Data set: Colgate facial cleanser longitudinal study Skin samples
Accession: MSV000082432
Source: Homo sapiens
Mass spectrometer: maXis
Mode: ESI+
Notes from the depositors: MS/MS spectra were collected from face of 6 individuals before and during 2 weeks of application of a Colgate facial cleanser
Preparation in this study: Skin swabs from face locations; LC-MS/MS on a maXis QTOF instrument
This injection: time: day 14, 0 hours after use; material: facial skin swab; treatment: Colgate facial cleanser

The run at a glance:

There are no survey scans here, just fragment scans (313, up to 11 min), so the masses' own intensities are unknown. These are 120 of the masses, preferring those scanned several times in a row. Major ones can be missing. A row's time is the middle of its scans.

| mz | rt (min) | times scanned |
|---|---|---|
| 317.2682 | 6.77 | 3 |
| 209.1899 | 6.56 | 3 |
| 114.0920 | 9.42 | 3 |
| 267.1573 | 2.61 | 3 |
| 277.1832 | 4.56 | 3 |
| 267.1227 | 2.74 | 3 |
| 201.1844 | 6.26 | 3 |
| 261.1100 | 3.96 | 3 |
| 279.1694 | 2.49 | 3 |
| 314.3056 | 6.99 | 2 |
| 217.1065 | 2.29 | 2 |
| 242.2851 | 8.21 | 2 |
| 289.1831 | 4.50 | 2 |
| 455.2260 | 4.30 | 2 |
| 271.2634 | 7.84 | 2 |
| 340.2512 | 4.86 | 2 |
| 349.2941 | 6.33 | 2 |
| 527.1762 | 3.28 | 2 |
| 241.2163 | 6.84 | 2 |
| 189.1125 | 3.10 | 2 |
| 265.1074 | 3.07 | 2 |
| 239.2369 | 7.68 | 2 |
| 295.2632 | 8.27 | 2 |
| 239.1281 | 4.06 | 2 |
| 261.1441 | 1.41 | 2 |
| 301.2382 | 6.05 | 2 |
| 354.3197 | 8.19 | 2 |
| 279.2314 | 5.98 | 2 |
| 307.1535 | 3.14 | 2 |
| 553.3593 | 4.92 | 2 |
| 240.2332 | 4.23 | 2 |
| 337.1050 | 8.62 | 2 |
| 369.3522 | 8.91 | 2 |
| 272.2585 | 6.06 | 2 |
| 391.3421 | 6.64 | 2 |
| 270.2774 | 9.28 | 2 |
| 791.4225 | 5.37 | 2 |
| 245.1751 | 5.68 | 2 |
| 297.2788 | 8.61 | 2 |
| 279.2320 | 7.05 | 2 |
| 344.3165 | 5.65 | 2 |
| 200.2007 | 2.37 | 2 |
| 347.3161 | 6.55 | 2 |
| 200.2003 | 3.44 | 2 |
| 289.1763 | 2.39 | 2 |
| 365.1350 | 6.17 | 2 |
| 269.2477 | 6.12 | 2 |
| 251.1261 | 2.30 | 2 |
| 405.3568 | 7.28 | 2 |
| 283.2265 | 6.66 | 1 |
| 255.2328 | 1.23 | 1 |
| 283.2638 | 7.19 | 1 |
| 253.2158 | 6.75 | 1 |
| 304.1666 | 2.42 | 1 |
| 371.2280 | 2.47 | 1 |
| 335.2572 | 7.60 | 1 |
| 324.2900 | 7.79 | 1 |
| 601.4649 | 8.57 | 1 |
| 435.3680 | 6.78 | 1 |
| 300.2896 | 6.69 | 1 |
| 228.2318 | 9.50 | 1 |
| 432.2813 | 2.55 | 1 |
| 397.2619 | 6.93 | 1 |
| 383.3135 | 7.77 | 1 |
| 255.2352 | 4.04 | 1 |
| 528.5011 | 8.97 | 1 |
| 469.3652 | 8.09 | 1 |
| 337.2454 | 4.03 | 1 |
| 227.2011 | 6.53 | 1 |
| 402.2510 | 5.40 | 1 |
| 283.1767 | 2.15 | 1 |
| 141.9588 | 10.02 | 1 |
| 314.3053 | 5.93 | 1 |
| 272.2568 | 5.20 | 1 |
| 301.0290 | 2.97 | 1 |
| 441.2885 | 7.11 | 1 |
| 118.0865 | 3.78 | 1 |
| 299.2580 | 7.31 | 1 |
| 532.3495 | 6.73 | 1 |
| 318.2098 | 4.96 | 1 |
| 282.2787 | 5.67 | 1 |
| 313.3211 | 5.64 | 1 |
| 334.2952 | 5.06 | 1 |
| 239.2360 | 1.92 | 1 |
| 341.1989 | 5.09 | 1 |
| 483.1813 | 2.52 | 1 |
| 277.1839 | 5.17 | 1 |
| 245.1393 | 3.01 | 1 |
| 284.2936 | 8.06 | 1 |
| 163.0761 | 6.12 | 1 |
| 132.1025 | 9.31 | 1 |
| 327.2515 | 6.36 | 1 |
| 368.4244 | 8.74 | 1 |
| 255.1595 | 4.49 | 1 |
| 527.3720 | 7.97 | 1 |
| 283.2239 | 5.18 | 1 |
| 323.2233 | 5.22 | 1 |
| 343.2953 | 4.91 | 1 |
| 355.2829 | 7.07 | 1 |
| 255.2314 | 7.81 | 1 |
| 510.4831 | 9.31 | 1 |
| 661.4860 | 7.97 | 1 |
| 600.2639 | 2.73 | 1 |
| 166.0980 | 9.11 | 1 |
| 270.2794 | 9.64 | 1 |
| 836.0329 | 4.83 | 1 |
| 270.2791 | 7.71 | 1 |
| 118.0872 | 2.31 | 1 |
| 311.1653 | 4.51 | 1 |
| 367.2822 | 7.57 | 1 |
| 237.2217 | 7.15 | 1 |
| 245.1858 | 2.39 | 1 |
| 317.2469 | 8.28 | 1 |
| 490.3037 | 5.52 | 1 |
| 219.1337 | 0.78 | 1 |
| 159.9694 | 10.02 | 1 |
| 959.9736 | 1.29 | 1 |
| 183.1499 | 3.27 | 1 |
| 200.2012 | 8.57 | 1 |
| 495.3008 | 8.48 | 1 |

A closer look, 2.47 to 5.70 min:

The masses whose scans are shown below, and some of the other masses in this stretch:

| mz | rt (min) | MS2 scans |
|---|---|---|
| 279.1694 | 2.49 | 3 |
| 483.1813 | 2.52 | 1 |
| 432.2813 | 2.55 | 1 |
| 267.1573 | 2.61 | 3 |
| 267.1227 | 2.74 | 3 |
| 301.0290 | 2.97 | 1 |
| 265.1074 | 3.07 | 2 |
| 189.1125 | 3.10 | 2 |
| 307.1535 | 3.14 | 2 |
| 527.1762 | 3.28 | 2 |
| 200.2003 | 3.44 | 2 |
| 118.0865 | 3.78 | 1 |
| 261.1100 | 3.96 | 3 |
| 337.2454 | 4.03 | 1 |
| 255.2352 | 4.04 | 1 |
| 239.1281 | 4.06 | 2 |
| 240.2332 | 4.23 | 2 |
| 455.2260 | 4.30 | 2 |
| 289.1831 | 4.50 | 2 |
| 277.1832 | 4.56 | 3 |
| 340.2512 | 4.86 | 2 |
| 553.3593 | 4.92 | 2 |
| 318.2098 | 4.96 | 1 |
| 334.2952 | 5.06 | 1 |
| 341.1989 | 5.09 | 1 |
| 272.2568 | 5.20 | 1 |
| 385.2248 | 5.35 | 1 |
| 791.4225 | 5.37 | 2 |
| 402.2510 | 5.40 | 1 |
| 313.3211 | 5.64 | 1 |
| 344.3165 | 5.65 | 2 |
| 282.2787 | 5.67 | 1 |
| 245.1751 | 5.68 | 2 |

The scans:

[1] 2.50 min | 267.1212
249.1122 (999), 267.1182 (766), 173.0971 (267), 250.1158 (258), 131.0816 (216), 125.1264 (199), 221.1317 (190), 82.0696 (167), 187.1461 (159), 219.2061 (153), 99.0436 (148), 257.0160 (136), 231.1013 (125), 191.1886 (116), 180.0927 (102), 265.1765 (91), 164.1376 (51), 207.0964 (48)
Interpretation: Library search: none. Ranked ion formulas (unconfirmed): C14H19O5+ 0.82. The first would be C14H18O5 as [M+H]+. Precursor loses H2O to 249.1122, 2 H2O to 231.1013.

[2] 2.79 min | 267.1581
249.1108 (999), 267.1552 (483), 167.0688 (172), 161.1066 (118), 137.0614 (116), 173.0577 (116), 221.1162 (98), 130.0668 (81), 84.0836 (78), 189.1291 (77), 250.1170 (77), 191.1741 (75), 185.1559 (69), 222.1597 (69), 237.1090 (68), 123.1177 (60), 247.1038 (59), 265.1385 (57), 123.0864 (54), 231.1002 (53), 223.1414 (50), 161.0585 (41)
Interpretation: Tentative composition C15H23O4+. A better scan would help confirm this. Some main peaks are unassigned, so the spectrum may be mixed.

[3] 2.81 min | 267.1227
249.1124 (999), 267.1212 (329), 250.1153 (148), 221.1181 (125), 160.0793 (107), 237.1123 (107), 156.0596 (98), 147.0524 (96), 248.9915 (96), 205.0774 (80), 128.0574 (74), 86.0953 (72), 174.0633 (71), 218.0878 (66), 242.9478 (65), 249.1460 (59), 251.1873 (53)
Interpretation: Tentative composition C14H19O5+.

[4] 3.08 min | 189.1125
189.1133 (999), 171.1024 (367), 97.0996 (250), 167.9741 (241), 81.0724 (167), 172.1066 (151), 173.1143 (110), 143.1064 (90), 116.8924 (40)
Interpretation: Likely formula C9H16O4 ([M+H]+, ion C9H17O4+).

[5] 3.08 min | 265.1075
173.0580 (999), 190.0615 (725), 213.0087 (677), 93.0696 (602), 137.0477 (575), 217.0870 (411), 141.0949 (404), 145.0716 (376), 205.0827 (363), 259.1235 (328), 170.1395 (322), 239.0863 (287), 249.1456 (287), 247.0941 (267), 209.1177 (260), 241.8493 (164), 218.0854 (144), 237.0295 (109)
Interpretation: Tentative composition C14H17O5+. A better scan would help confirm this.

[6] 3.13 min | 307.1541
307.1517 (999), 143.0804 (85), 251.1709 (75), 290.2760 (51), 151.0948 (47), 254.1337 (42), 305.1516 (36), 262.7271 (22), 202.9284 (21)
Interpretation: Tentative composition C17H23O5+. A better scan would help confirm this.

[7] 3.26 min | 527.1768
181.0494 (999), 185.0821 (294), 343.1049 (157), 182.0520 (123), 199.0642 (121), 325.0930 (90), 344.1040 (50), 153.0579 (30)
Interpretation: Likely formula C24H30O13 ([M+H]+, ion C24H31O13+). A better scan would help confirm this.
Ranked candidates for C24H30O13 [M+H]+: 0.16 COc1cc(C(=O)OCC2OC(Oc3cc(OC)c(OC)c(OC)c3)C(O)C(O)C2O)cc(OC)c1O; 0.84 none of these

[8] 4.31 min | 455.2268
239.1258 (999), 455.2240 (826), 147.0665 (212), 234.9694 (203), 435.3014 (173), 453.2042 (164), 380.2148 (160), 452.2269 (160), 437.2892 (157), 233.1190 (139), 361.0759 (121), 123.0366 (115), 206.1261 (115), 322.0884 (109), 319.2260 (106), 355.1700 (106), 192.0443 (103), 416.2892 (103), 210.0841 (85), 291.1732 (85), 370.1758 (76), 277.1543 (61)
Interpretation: Tentative composition C21H36NaO9+. This ion alone may not settle the call.

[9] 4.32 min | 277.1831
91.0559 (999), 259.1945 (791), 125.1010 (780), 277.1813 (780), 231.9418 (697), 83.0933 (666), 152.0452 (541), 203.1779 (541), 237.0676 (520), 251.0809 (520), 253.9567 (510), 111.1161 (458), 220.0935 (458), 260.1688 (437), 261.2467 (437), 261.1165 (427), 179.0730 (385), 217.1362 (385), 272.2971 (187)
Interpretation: Composition C14H29O3S+; not identified further. A better scan would help confirm this. Some main peaks are unassigned, so the spectrum may be mixed.

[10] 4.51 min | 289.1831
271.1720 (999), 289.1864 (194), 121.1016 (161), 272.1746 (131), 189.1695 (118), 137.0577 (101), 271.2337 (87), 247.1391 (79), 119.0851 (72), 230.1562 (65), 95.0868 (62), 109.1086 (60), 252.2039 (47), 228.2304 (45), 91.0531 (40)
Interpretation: Likely formula C15H28O3S ([M+H]+, ion C15H29O3S+). A better scan would help confirm this.

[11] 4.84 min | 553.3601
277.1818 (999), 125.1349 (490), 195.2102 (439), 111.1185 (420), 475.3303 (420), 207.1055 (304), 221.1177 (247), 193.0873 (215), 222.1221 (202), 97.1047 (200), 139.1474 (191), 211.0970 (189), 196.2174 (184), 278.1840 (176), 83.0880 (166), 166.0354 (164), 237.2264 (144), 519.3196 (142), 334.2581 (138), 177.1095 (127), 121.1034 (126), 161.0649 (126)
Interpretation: The ion at 277.1818 would be the monomer if this is a proton-bound dimer. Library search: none. Formula: undetermined. Low-mass fragments fit 139.1474 C10H19+.

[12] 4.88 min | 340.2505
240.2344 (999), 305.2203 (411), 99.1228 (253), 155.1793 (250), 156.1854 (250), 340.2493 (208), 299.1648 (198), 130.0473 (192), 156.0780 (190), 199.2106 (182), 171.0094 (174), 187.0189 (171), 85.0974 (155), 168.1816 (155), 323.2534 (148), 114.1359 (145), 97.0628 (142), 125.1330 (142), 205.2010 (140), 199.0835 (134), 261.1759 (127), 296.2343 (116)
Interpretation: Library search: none. Formula: undetermined. Low-mass fragments fit 155.1793 C11H23+, 125.1330 C9H17+.

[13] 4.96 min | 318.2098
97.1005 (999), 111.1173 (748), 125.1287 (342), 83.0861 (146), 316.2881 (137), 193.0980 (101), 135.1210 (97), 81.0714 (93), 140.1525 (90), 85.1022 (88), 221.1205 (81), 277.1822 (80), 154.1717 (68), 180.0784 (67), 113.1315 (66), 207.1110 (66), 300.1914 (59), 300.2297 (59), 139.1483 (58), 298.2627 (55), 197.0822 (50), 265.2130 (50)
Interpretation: Peaks explained: 111.1173 C8H15+, 97.1005 C7H13+, 83.0861 C6H11+. Tentative composition C16H32NO3S+.

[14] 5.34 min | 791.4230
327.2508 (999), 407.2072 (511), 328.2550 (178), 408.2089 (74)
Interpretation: Tentative composition C34H72NaO14S2+.

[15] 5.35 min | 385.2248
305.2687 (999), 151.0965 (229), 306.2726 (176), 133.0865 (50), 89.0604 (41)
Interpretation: Assigned product ions: 305.2687 C17H37O4+, 151.0965 C6H15O4+, 133.0865 C6H13O3+, 89.0604 C4H9O2+. Tentatively 2-[2-(2-undecoxyethoxy)ethoxy]ethyl hydrogen sulfate, CCCCCCCCCCCOCCOCCOCCOS(=O)(=O)O or a related isomer (C17H36O7S, [M+H]+).

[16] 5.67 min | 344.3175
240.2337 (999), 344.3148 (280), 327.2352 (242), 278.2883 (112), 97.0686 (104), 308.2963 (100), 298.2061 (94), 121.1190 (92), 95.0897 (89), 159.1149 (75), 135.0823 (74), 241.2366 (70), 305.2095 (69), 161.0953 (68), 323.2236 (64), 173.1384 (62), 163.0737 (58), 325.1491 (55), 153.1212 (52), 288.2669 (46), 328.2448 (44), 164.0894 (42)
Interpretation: Composition C20H42NO3+; not identified further. A better scan would help confirm this.

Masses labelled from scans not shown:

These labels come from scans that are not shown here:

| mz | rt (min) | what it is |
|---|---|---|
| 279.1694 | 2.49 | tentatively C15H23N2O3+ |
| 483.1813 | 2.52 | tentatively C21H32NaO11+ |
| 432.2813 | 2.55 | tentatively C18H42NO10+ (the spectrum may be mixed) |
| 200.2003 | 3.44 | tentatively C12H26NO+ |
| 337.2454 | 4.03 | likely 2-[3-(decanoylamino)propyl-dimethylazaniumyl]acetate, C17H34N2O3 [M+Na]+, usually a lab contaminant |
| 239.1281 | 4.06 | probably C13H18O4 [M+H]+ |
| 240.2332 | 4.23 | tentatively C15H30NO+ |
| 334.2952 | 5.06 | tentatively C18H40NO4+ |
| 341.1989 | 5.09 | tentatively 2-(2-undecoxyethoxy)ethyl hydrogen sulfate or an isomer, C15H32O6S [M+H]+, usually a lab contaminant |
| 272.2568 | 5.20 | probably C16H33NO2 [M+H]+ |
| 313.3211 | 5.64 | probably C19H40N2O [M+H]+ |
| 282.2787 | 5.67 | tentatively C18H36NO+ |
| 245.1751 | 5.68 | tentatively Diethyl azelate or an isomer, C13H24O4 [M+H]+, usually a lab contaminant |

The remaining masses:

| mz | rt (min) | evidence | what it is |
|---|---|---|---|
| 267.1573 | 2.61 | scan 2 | tentatively C15H23O4+ (the spectrum may be mixed) |
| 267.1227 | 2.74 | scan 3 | tentatively C14H19O5+ |
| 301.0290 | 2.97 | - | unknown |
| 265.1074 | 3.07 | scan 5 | tentatively C14H17O5+ |
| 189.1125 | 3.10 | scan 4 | probably C9H16O4 [M+H]+ |
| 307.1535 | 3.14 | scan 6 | tentatively C17H23O5+ |
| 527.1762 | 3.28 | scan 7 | probably C24H30O13 [M+H]+ |
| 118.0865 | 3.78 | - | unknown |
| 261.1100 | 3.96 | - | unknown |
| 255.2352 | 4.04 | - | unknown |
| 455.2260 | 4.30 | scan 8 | tentatively C21H36NaO9+ |
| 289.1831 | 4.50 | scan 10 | probably C15H28O3S [M+H]+ |
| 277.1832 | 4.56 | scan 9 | probably C14H29O3S+ (the spectrum may be mixed) |
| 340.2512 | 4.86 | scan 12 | unknown |
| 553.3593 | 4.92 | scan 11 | unknown |
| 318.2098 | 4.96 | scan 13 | tentatively C16H32NO3S+ |
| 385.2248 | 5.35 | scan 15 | tentatively 2-[2-(2-undecoxyethoxy)ethoxy]ethyl hydrogen sulfate or an isomer, C17H36O7S [M+H]+, usually a lab contaminant |
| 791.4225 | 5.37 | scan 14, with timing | probably [2M+Na]+ of the molecule that gives 385.2248 (C17H36O7S), usually a lab contaminant |
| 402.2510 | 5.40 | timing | probably [M+NH4]+ of the molecule that gives 385.2248 (C17H36O7S), usually a lab contaminant |
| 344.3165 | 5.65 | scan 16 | probably C20H42NO3+ |

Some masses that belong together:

- At 5.35 min, 3 masses probably come from one molecule, tentatively 2-[2-(2-undecoxyethoxy)ethoxy]ethyl hydrogen sulfate or an isomer (C17H36O7S), usually a lab contaminant: 385.2248 [M+H]+, 402.2510 [M+NH4]+ and 791.4225 [2M+Na]+.